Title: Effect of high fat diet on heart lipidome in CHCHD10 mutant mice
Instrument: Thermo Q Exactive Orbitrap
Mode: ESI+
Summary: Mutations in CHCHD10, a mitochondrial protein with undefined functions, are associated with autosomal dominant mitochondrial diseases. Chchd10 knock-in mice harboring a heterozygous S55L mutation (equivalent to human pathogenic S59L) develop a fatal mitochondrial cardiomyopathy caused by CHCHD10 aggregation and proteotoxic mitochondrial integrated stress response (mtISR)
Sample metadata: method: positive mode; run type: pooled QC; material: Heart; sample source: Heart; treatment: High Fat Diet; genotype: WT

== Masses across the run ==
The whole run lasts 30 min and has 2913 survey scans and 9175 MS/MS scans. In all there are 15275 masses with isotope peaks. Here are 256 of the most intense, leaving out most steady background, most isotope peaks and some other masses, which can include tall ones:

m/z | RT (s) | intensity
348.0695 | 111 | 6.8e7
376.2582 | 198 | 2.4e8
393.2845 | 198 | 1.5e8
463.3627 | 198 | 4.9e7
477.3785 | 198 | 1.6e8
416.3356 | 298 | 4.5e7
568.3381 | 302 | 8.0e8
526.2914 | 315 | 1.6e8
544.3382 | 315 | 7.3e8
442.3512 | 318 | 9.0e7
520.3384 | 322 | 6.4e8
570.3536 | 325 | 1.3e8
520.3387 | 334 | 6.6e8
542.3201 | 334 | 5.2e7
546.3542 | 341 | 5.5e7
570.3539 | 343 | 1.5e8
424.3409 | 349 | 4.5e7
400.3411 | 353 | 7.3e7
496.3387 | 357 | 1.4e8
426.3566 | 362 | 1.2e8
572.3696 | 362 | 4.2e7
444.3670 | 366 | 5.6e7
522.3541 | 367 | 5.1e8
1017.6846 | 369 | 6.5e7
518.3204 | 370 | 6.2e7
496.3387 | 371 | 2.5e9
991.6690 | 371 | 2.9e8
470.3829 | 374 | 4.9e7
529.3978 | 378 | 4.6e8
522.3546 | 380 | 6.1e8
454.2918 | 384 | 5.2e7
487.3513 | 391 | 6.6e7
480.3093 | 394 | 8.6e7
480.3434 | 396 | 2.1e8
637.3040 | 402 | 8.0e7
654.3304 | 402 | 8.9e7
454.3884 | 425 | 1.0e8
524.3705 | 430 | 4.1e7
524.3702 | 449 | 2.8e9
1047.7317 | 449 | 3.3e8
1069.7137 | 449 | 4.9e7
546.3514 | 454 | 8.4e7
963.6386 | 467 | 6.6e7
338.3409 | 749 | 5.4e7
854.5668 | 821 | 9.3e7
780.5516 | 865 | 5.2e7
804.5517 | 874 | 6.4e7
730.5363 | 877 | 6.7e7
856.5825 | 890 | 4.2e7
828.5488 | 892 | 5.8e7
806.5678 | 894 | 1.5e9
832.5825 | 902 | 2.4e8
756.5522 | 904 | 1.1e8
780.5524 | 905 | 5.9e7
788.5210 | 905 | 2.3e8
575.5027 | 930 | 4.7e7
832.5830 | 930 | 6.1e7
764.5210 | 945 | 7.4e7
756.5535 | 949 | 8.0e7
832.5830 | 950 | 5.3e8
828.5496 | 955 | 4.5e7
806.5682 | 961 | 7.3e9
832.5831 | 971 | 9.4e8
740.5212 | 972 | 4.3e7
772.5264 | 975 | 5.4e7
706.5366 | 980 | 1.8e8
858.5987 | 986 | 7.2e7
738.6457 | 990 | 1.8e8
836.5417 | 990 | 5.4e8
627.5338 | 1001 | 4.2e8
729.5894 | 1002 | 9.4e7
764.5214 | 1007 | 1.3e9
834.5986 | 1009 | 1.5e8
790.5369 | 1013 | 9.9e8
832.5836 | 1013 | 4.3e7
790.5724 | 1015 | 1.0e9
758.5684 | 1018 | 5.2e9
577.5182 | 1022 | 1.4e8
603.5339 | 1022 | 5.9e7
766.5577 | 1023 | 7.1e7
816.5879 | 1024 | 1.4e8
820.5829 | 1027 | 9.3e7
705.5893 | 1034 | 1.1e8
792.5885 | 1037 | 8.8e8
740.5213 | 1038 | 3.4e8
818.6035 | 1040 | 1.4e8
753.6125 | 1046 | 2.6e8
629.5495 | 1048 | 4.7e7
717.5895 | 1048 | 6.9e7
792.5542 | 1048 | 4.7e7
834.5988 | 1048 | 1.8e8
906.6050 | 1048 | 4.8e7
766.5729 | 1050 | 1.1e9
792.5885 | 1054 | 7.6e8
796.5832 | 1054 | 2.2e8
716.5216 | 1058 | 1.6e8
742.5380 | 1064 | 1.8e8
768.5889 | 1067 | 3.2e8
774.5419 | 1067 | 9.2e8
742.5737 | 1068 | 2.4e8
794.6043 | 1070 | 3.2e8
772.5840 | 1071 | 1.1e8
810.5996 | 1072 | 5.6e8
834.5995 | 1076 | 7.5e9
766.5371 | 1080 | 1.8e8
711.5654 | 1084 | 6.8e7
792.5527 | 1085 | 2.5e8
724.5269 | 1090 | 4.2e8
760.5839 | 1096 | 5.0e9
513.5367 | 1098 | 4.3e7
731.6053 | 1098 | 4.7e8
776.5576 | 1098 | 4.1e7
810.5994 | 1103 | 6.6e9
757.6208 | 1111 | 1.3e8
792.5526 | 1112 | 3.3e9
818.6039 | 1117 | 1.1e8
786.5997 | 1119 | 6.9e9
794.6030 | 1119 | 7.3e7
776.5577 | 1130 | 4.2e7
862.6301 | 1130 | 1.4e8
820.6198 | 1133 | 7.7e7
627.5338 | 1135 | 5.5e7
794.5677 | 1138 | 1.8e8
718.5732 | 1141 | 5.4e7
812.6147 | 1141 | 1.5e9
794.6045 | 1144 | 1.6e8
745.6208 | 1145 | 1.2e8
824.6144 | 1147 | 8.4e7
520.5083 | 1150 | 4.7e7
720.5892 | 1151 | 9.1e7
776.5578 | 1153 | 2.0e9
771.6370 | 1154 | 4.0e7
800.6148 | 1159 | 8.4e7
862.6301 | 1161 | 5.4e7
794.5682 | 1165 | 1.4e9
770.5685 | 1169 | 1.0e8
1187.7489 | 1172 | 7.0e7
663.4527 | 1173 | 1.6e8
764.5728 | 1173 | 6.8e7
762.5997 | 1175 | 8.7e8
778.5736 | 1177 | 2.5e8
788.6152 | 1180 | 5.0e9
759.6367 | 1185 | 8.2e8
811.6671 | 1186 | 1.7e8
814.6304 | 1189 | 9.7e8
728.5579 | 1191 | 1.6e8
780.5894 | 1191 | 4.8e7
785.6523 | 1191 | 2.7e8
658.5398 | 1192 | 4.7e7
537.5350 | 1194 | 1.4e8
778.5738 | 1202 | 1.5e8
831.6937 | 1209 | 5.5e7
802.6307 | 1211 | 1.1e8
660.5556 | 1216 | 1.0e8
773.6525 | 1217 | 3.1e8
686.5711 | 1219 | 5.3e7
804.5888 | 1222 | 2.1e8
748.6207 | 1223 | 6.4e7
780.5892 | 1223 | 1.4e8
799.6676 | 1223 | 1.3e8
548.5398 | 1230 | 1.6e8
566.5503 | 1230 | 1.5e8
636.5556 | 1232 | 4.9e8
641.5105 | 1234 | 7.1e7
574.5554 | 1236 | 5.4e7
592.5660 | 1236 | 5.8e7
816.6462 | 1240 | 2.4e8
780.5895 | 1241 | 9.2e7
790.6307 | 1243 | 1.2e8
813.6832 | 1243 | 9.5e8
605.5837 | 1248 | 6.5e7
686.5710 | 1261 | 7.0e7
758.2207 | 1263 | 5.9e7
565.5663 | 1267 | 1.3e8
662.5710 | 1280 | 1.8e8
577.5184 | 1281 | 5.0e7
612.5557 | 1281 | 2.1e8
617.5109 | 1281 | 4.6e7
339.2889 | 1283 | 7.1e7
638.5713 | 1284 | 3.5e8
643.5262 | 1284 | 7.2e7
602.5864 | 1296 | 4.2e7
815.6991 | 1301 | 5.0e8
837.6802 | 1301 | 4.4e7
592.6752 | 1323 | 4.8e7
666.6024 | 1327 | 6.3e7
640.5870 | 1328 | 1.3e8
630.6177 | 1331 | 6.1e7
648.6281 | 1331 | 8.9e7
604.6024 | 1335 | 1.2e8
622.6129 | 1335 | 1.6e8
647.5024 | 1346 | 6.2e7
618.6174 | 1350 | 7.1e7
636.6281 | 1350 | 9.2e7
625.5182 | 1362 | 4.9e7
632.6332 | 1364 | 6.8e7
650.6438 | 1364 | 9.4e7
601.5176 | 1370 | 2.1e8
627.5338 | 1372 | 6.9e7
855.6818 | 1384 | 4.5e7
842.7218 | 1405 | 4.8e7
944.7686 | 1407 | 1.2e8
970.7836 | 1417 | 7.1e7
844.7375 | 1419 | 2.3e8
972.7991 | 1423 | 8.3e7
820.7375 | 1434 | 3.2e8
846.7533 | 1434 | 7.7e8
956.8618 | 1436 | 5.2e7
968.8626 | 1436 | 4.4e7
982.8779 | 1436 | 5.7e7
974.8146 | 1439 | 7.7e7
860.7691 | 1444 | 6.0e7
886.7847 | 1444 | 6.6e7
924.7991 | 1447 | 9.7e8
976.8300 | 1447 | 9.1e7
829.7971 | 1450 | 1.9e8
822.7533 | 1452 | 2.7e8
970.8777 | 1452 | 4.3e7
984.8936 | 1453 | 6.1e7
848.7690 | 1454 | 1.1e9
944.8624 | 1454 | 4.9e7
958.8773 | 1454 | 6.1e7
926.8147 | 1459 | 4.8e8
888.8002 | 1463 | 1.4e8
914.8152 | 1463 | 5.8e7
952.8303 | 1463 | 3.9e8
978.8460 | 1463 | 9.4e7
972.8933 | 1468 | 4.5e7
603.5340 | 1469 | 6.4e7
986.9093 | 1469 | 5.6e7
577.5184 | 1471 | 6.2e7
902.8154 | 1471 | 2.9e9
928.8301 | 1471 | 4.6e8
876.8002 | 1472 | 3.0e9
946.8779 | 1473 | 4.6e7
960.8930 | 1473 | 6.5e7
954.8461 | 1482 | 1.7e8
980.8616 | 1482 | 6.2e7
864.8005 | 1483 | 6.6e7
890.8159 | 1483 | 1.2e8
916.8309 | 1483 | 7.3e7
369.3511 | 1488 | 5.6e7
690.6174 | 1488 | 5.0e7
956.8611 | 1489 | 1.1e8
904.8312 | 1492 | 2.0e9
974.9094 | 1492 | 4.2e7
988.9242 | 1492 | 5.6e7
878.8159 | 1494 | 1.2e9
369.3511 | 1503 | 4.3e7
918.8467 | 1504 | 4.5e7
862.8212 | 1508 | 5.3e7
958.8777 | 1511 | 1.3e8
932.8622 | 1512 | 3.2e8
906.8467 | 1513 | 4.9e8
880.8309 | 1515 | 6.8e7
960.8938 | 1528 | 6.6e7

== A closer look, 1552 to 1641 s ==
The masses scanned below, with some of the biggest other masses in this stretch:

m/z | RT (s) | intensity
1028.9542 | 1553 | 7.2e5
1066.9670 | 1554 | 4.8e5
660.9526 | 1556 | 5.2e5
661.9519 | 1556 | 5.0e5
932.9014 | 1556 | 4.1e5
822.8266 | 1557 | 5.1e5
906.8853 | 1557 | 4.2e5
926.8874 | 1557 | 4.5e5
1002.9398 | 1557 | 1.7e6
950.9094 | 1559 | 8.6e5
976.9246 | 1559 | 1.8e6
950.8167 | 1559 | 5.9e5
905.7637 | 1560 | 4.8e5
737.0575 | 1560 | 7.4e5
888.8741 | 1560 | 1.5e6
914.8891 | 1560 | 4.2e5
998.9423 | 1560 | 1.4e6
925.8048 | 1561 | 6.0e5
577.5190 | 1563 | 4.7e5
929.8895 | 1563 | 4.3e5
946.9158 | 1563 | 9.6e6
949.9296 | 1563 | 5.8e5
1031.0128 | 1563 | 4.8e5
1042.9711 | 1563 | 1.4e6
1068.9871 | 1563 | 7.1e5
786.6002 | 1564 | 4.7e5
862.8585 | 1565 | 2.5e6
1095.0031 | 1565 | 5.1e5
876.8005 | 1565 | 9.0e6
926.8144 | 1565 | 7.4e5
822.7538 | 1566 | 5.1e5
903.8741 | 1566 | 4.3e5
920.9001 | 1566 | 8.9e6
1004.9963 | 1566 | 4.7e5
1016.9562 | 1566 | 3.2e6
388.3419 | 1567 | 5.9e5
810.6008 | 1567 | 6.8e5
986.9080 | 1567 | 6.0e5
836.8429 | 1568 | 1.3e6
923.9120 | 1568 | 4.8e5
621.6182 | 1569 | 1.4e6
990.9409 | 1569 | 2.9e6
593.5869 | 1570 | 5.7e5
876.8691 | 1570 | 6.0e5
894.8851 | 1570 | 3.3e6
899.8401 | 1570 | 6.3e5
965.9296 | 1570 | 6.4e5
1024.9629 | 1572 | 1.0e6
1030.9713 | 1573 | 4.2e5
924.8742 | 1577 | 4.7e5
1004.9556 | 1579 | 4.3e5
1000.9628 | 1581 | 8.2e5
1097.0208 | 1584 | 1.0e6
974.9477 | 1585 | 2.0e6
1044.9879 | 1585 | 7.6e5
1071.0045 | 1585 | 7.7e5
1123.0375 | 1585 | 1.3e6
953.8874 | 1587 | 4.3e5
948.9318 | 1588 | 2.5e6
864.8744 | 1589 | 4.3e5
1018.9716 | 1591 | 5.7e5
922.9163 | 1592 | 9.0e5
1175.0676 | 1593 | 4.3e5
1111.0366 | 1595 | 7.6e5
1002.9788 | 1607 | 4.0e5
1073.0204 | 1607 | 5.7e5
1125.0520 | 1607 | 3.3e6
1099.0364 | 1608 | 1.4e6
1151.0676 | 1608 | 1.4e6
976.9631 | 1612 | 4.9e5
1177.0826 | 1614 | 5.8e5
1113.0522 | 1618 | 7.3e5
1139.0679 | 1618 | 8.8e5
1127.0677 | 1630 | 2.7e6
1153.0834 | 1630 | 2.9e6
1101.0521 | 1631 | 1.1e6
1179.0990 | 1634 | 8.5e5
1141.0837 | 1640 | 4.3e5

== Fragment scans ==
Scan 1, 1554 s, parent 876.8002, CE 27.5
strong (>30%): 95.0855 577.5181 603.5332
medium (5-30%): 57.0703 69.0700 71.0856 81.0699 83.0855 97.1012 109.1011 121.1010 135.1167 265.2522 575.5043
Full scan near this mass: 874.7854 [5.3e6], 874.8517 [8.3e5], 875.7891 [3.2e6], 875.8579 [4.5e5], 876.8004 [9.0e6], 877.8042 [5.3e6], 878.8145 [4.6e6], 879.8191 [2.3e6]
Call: Lipid: TG 52:2 (C55H102O6, [M+NH4]+). Only the total of carbons and double bonds is known.
Peak formulas, by exact mass: 57.0703 = C4H9+; 69.0700 = C5H9+; 71.0856 = C5H11+; 81.0699 = C6H9+; 83.0855 = C6H11+; 95.0855 = C7H11+; 97.1012 = C7H13+; 109.1011 = C8H13+; 121.1010 = C9H13+; 135.1167 = C10H15+; 265.2522 = C18H33O+; 575.5043 = C37H67O4+; 577.5181 = C37H69O4+; 603.5332 = C39H71O4+

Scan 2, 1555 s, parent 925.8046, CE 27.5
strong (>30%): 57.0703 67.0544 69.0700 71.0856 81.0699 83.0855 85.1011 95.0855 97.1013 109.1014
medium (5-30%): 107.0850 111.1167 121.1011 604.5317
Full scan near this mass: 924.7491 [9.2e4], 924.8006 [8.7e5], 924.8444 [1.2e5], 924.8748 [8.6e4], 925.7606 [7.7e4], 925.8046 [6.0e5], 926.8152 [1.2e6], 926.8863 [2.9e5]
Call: Composition C59H106NO6+; not identified further. The selected precursor is its M+1 isotope peak.

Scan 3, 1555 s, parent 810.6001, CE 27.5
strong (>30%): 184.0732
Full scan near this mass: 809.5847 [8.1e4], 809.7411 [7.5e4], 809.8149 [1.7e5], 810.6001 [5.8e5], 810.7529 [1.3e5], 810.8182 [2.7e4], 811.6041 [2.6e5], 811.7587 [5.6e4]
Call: [M+H]+ of PC 38:4, C46H84NO8P (rule-based lipid annotation).

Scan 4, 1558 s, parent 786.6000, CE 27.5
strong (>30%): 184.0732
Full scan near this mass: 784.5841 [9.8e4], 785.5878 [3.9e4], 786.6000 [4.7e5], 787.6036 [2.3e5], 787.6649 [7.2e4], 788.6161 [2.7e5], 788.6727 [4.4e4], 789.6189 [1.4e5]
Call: Composition C44H85NO8P+; not identified further.

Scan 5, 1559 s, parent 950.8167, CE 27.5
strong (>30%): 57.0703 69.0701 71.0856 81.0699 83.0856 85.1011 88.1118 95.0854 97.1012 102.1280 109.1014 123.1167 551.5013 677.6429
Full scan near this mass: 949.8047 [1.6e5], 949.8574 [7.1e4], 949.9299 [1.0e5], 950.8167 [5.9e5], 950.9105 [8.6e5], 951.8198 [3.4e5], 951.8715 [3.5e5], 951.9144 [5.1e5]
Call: Composition C61H108NO6+; not identified further. Class: Glycerolipids.
Peak formulas, by exact mass: 57.0703 = C4H9+; 69.0701 = C5H9+; 71.0856 = C5H11+; 81.0699 = C6H9+; 83.0856 = C6H11+; 85.1011 = C6H13+; 95.0854 = C7H11+; 97.1012 = C7H13+; 109.1014 = C8H13+; 123.1167 = C9H15+; 551.5013 = C35H67O4+; 677.6429 = C44H85O4+

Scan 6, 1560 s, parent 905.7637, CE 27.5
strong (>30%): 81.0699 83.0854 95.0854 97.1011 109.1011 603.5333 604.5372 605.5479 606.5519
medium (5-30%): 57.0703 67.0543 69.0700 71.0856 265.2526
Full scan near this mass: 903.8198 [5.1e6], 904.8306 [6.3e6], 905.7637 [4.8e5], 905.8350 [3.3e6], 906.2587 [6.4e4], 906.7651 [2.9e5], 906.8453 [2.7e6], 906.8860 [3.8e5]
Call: Fragments with one fitting formula: 109.1011 C8H13+, 97.1011 C7H13+, 95.0854 C7H11+, 83.0854 C6H11+, 81.0699 C6H9+, 71.0856 C5H11+, 69.0700 C5H9+, 67.0543 C5H7+, 57.0703 C4H9+. No confident formula. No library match. The spectrum may be mixed.

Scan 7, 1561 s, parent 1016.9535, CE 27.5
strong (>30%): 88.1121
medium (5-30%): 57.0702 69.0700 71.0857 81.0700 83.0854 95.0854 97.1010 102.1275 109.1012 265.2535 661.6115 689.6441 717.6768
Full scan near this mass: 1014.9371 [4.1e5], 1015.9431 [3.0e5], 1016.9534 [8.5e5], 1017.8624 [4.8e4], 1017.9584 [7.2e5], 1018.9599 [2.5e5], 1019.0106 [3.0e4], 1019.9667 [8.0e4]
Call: Best ion formula, uncertain: C65H126NO6+. Class: Glycerolipids.
Peak formulas, by exact mass: 57.0702 = C4H9+; 69.0700 = C5H9+; 71.0857 = C5H11+; 81.0700 = C6H9+; 83.0854 = C6H11+; 95.0854 = C7H11+; 97.1010 = C7H13+; 109.1012 = C8H13+; 265.2535 = C18H33O+; 661.6115 = C43H81O4+; 689.6441 = C45H85O4+; 717.6768 = C47H89O4+

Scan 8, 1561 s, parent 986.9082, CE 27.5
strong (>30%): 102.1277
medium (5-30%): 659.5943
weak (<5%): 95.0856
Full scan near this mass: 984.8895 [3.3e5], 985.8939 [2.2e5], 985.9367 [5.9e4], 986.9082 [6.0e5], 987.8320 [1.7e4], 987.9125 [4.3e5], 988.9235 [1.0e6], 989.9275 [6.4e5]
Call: Composition C63H120NO6+; not identified further. Class: Glycerolipids.
Peak formulas, by exact mass: 95.0856 = C7H11+; 659.5943 = C43H79O4+

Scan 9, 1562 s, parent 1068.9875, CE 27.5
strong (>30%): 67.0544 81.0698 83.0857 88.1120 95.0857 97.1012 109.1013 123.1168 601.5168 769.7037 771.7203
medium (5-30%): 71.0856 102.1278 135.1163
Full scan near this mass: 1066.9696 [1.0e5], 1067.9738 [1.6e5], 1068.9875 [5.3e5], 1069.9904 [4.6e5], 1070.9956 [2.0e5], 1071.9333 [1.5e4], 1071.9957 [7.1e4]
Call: Composition C69H130NO6+; not identified further.
Peak formulas, by exact mass: 67.0544 = C5H7+; 71.0856 = C5H11+; 81.0698 = C6H9+; 83.0857 = C6H11+; 95.0857 = C7H11+; 97.1012 = C7H13+; 109.1013 = C8H13+; 123.1168 = C9H15+; 135.1163 = C10H15+; 601.5168 = C39H69O4+; 769.7037 = C51H93O4+; 771.7203 = C51H95O4+

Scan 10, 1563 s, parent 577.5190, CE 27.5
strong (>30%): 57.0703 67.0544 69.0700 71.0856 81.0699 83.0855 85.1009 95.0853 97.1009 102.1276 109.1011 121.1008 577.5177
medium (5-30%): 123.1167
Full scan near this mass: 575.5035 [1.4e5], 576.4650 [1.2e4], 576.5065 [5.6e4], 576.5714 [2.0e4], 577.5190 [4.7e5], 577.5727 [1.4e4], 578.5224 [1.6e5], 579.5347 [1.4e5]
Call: Composition C37H69O4+; not identified further. Class: Glycerolipids.
Peak formulas, by exact mass: 57.0703 = C4H9+; 67.0544 = C5H7+; 69.0700 = C5H9+; 71.0856 = C5H11+; 81.0699 = C6H9+; 83.0855 = C6H11+; 85.1009 = C6H13+; 95.0853 = C7H11+; 97.1009 = C7H13+; 109.1011 = C8H13+; 121.1008 = C9H13+; 123.1167 = C9H15+; 577.5177 = C37H69O4+ precursor

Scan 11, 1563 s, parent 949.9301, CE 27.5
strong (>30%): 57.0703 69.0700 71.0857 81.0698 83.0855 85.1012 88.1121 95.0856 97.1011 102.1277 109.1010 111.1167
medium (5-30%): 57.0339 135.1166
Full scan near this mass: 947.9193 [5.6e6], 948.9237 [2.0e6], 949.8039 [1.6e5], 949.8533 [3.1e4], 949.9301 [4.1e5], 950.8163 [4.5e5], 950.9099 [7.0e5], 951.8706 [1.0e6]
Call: Fragments with one fitting formula: 135.1166 C10H15+, 111.1167 C8H15+, 109.1010 C8H13+, 102.1277 C6H16N+, 97.1011 C7H13+, 95.0856 C7H11+, 88.1121 C5H14N+, 85.1012 C6H13+, 83.0855 C6H11+, 81.0698 C6H9+, 71.0857 C5H11+, 69.0700 C5H9+, 57.0703 C4H9+, 57.0339 C3H5O+. No confident formula. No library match.

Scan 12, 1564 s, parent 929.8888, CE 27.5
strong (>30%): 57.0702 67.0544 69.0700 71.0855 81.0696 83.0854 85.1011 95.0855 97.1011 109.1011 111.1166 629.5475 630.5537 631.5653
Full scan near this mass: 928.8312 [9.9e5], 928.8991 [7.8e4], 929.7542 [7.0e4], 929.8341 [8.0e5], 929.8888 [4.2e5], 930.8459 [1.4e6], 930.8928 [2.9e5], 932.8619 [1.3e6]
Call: Fragments with one fitting formula: 111.1166 C8H15+, 109.1011 C8H13+, 97.1011 C7H13+, 95.0855 C7H11+, 85.1011 C6H13+, 83.0854 C6H11+, 81.0696 C6H9+, 71.0855 C5H11+, 69.0700 C5H9+, 67.0544 C5H7+, 57.0702 C4H9+. No confident formula. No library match. The spectrum may be mixed.

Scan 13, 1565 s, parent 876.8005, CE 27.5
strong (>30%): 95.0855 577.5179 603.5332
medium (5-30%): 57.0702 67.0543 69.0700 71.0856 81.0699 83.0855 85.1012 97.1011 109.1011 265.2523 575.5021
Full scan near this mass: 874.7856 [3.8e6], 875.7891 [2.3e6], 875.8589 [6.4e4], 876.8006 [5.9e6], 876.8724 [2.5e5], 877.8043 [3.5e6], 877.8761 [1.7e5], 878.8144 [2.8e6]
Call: triacylglycerol; TG 52:2; C55H102O6; [M+NH4]+.
Peak formulas, by exact mass: 57.0702 = C4H9+; 67.0543 = C5H7+; 69.0700 = C5H9+; 71.0856 = C5H11+; 81.0699 = C6H9+; 83.0855 = C6H11+; 85.1012 = C6H13+; 95.0855 = C7H11+; 97.1011 = C7H13+; 109.1011 = C8H13+; 265.2523 = C18H33O+; 575.5021 = C37H67O4+; 577.5179 = C37H69O4+; 603.5332 = C39H71O4+

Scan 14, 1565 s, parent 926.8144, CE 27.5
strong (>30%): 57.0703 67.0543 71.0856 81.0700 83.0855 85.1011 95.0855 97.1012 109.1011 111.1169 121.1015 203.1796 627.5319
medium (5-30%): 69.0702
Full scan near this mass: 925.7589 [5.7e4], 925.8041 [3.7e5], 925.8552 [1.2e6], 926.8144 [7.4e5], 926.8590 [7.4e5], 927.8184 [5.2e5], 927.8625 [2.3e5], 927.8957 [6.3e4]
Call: Best ion formula, uncertain: C59H108NO6+.
Peak formulas, by exact mass: 57.0703 = C4H9+; 67.0543 = C5H7+; 69.0702 = C5H9+; 71.0856 = C5H11+; 81.0700 = C6H9+; 83.0855 = C6H11+; 85.1011 = C6H13+; 95.0855 = C7H11+; 97.1012 = C7H13+; 109.1011 = C8H13+; 111.1169 = C8H15+; 121.1015 = C9H13+; 203.1796 = C15H23+; 627.5319 = C41H71O4+

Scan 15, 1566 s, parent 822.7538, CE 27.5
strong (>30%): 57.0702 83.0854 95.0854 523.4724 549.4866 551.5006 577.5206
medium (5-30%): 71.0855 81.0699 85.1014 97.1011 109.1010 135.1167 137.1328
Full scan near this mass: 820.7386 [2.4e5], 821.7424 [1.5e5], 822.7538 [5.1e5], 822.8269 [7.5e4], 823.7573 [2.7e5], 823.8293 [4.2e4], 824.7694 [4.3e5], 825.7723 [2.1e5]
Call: Level 3: TG 48:1 | C51H96O6 | [M+NH4]+.
Peak formulas, by exact mass: 57.0702 = C4H9+; 71.0855 = C5H11+; 81.0699 = C6H9+; 83.0854 = C6H11+; 85.1014 = C6H13+; 95.0854 = C7H11+; 97.1011 = C7H13+; 109.1010 = C8H13+; 135.1167 = C10H15+; 137.1328 = C10H17+; 523.4724 = C33H63O4+; 549.4866 = C35H65O4+; 551.5006 = C35H67O4+; 577.5206 = C37H69O4+

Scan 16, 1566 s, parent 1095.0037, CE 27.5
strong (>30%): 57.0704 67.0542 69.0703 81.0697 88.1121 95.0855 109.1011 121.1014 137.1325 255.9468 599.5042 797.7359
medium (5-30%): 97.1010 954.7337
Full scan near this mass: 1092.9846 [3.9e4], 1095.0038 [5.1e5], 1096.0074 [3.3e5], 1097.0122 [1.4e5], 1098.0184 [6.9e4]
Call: Composition C71H132NO6+; not identified further. Class: Glycerolipids.
Peak formulas, by exact mass: 57.0704 = C4H9+; 67.0542 = C5H7+; 69.0703 = C5H9+; 81.0697 = C6H9+; 95.0855 = C7H11+; 97.1010 = C7H13+; 109.1011 = C8H13+; 121.1014 = C9H13+; 137.1325 = C10H17+; 797.7359 = C53H97O4+

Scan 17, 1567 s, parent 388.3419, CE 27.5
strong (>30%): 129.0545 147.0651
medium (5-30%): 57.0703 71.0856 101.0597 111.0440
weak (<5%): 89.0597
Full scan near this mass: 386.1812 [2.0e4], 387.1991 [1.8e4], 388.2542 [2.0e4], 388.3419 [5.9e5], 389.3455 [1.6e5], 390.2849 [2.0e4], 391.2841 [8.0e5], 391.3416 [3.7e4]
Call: Composition C22H46NO4+; not identified further. Class: Fatty Acyls.
Peak formulas, by exact mass: 57.0703 = C4H9+; 71.0856 = C5H11+; 101.0597 = C5H9O2+; 111.0440 = C6H7O2+; 129.0545 = C6H9O3+; 147.0651 = C6H11O4+

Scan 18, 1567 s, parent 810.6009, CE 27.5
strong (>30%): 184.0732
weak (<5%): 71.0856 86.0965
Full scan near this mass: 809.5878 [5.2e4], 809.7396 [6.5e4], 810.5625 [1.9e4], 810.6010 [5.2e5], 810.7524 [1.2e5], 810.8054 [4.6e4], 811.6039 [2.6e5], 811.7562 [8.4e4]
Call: [M+H]+ of PC 38:4, C46H84NO8P (rule-based lipid annotation).
Peak formulas, by exact mass: 71.0856 = C5H11+; 86.0965 = C5H12N+

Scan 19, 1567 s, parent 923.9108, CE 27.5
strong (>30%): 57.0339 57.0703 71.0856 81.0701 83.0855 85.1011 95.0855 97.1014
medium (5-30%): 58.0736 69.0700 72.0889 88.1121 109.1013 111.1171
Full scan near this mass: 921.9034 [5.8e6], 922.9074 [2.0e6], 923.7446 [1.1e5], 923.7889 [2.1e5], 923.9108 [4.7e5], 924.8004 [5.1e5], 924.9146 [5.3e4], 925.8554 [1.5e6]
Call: Fragments with one fitting formula: 111.1171 C8H15+, 109.1013 C8H13+, 97.1014 C7H13+, 95.0855 C7H11+, 88.1121 C5H14N+, 85.1011 C6H13+, 83.0855 C6H11+, 81.0701 C6H9+, 71.0856 C5H11+, 69.0700 C5H9+, 57.0703 C4H9+, 57.0339 C3H5O+. No confident formula. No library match.

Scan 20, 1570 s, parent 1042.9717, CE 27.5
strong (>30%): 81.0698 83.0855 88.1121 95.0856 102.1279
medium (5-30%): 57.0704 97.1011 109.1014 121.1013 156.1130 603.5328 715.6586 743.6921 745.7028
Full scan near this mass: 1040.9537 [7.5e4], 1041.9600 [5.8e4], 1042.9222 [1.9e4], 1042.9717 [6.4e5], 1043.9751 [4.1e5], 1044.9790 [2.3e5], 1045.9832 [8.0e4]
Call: Composition C67H128NO6+; not identified further. Class: Glycerolipids.
Peak formulas, by exact mass: 57.0704 = C4H9+; 81.0698 = C6H9+; 83.0855 = C6H11+; 95.0856 = C7H11+; 97.1011 = C7H13+; 109.1014 = C8H13+; 121.1013 = C9H13+; 603.5328 = C39H71O4+; 715.6586 = C47H87O4+; 743.6921 = C49H91O4+

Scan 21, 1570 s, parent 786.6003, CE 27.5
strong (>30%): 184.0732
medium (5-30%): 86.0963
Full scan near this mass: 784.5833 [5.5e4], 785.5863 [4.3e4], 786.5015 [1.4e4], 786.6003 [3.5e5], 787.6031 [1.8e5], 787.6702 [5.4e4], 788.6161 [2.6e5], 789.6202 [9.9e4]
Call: Lipid: PC 36:2 (C44H84NO8P, [M+H]+).
Peak formulas, by exact mass: 86.0963 = C5H12N+

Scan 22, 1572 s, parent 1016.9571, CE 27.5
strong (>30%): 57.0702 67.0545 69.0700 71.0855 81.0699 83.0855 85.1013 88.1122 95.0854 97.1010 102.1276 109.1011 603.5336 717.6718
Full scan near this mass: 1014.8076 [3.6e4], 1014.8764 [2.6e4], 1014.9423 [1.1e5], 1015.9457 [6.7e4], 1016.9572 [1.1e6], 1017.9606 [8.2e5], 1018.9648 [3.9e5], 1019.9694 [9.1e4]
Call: Composition C65H126NO6+; not identified further. Class: Glycerolipids.
Peak formulas, by exact mass: 57.0702 = C4H9+; 67.0545 = C5H7+; 69.0700 = C5H9+; 71.0855 = C5H11+; 81.0699 = C6H9+; 83.0855 = C6H11+; 85.1013 = C6H13+; 95.0854 = C7H11+; 97.1010 = C7H13+; 109.1011 = C8H13+; 603.5336 = C39H71O4+; 717.6718 = C47H89O4+

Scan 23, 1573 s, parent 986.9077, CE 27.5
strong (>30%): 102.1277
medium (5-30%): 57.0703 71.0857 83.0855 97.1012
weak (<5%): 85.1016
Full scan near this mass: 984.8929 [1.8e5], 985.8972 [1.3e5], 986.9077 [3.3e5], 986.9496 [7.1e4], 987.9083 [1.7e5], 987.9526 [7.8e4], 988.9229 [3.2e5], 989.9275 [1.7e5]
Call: Composition C61H121NNaO6+; not identified further. This ion alone may not settle the call.
Peak formulas, by exact mass: 57.0703 = C4H9+; 71.0857 = C5H11+; 83.0855 = C6H11+; 85.1016 = C6H13+; 97.1012 = C7H13+; 102.1277 = C6H16N+

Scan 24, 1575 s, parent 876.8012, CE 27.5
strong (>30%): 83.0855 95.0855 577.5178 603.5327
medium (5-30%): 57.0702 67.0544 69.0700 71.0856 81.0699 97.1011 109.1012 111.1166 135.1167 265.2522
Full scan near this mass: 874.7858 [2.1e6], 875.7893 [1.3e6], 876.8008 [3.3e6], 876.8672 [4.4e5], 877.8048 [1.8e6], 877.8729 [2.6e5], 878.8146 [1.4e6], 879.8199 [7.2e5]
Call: Lipid: TG 52:2 (C55H102O6, [M+NH4]+).
Peak formulas, by exact mass: 57.0702 = C4H9+; 67.0544 = C5H7+; 69.0700 = C5H9+; 71.0856 = C5H11+; 81.0699 = C6H9+; 83.0855 = C6H11+; 95.0855 = C7H11+; 97.1011 = C7H13+; 109.1012 = C8H13+; 111.1166 = C8H15+; 135.1167 = C10H15+; 265.2522 = C18H33O+; 577.5178 = C37H69O4+; 603.5327 = C39H71O4+

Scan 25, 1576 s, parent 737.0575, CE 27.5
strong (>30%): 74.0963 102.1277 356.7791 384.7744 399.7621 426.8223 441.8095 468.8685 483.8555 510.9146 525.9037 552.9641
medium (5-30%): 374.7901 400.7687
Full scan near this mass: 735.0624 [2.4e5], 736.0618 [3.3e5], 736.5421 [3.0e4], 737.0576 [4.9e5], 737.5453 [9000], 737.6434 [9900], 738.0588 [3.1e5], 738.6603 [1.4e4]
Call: Fragments with one fitting formula: 102.1277 C6H16N+, 74.0963 C4H12N+. No confident formula. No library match.

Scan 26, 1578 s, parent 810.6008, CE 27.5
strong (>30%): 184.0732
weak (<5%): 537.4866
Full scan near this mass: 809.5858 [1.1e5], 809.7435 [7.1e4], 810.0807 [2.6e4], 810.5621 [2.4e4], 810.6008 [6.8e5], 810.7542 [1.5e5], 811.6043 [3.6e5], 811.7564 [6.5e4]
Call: phosphatidylcholine; PC 38:4; C46H84NO8P; [M+H]+.
Peak formulas, by exact mass: 537.4866 = C34H65O4+

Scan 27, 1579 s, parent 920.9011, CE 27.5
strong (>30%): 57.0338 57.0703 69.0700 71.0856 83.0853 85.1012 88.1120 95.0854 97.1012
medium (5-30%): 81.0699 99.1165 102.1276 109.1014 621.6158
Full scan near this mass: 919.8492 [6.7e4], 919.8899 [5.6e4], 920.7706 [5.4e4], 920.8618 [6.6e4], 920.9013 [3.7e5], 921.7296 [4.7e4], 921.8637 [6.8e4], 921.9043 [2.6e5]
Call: Fragments with one fitting formula: 109.1014 C8H13+, 102.1276 C6H16N+, 99.1165 C7H15+, 97.1012 C7H13+, 95.0854 C7H11+, 88.1120 C5H14N+, 85.1012 C6H13+, 83.0853 C6H11+, 81.0699 C6H9+, 71.0856 C5H11+, 69.0700 C5H9+, 57.0703 C4H9+, 57.0338 C3H5O+. No confident formula. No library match.

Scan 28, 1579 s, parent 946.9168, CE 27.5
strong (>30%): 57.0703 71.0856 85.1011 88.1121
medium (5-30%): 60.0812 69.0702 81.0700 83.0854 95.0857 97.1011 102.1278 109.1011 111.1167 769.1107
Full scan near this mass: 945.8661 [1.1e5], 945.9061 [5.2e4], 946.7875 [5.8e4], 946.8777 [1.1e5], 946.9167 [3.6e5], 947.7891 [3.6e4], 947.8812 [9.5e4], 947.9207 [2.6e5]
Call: Best ion formula, uncertain: C61H120NO5+. This ion alone may not settle the call.
Peak formulas, by exact mass: 57.0703 = C4H9+; 60.0812 = C3H10N+; 69.0702 = C5H9+; 71.0856 = C5H11+; 81.0700 = C6H9+; 83.0854 = C6H11+; 85.1011 = C6H13+; 88.1121 = C5H14N+; 95.0857 = C7H11+; 97.1011 = C7H13+; 102.1278 = C6H16N+; 109.1011 = C8H13+; 111.1167 = C8H15+

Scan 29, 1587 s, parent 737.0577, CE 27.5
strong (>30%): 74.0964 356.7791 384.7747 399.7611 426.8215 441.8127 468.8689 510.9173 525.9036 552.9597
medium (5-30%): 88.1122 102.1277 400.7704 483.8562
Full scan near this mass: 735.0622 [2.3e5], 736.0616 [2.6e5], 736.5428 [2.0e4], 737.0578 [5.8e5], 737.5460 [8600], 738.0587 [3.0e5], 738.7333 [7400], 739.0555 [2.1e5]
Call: Fragments with one fitting formula: 102.1277 C6H16N+, 88.1122 C5H14N+, 74.0964 C4H12N+. No confident formula. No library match.

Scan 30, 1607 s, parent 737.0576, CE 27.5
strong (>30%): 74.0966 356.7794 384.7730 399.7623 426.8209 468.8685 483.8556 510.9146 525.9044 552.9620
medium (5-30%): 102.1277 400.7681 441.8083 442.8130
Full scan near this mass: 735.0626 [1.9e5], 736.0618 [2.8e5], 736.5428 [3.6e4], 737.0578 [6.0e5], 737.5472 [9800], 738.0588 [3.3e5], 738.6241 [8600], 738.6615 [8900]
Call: Fragments with one fitting formula: 102.1277 C6H16N+, 74.0966 C4H12N+. No confident formula. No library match.

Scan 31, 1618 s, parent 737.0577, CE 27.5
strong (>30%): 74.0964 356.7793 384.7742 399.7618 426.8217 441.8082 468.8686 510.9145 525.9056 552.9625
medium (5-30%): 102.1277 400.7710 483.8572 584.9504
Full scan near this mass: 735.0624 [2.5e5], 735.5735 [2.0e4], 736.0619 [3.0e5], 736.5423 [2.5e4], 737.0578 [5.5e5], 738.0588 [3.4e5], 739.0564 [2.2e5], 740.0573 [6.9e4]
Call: Fragments with one fitting formula: 102.1277 C6H16N+, 74.0964 C4H12N+. No confident formula. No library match.

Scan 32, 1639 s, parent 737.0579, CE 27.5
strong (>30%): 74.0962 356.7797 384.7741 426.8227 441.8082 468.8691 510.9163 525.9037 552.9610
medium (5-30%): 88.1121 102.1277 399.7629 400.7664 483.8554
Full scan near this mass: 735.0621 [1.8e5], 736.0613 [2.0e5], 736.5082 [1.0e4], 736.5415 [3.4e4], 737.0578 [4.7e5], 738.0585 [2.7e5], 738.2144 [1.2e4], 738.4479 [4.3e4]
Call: Fragments with one fitting formula: 102.1277 C6H16N+, 88.1121 C5H14N+, 74.0962 C4H12N+. No confident formula. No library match.

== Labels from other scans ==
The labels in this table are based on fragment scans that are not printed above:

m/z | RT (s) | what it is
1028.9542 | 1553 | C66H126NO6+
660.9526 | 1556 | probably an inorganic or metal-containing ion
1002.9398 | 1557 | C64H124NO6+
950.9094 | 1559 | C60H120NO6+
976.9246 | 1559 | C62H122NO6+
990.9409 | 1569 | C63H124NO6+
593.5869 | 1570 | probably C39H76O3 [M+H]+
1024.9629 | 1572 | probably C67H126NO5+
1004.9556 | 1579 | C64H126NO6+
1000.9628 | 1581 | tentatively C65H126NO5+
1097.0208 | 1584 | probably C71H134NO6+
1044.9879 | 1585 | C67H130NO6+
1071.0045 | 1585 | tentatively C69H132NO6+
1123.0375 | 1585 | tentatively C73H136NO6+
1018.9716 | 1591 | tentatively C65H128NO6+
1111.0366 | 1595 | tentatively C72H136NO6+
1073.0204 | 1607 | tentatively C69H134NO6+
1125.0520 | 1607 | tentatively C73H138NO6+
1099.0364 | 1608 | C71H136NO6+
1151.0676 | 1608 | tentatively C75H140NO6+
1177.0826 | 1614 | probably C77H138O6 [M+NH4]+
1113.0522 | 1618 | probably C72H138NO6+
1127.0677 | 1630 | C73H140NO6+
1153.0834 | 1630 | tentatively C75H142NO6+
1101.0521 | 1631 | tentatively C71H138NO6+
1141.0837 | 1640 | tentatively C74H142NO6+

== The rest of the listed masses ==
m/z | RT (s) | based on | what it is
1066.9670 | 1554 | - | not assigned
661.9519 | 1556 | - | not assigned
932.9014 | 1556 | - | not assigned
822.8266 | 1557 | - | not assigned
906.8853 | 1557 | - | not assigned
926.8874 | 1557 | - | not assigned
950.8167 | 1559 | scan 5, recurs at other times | C61H108NO6+ (perhaps background, or a peak's tail)
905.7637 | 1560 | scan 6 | not assigned
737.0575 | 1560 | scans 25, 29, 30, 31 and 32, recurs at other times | not assigned (perhaps background, or a peak's tail)
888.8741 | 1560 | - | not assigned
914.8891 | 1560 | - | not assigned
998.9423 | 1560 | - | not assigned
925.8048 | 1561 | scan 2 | perhaps an isotope peak of C59H106NO6+
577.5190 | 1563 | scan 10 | C37H69O4+
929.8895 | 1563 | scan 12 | not assigned
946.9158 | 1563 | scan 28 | tentatively C61H120NO5+
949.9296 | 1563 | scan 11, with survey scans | probably an isotope peak of 946.9158
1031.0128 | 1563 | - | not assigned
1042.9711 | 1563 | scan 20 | C67H128NO6+
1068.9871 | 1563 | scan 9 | C69H130NO6+
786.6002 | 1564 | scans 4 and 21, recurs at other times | PC 36:2, C44H84NO8P [M+H]+ (perhaps background, or a peak's tail)
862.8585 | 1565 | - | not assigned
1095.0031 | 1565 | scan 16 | C71H132NO6+
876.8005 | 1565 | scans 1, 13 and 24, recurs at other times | TG 52:2, C55H102O6 [M+NH4]+ (perhaps background, or a peak's tail)
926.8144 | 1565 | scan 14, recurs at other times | tentatively C59H108NO6+ (perhaps background, or a peak's tail)
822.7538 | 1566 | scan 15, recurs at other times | TG 48:1, C51H96O6 [M+NH4]+ (perhaps background, or a peak's tail)
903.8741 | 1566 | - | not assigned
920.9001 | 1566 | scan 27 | not assigned
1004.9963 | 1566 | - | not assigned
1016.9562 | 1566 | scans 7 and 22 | tentatively C65H126NO6+
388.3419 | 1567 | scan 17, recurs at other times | C22H46NO4+ (perhaps background, or a peak's tail)
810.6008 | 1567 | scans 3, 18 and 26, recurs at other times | PC 38:4, C46H84NO8P [M+H]+ (perhaps background, or a peak's tail)
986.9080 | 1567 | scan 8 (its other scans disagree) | C63H120NO6+
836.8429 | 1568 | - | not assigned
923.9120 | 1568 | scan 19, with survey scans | probably an isotope peak of 920.9001
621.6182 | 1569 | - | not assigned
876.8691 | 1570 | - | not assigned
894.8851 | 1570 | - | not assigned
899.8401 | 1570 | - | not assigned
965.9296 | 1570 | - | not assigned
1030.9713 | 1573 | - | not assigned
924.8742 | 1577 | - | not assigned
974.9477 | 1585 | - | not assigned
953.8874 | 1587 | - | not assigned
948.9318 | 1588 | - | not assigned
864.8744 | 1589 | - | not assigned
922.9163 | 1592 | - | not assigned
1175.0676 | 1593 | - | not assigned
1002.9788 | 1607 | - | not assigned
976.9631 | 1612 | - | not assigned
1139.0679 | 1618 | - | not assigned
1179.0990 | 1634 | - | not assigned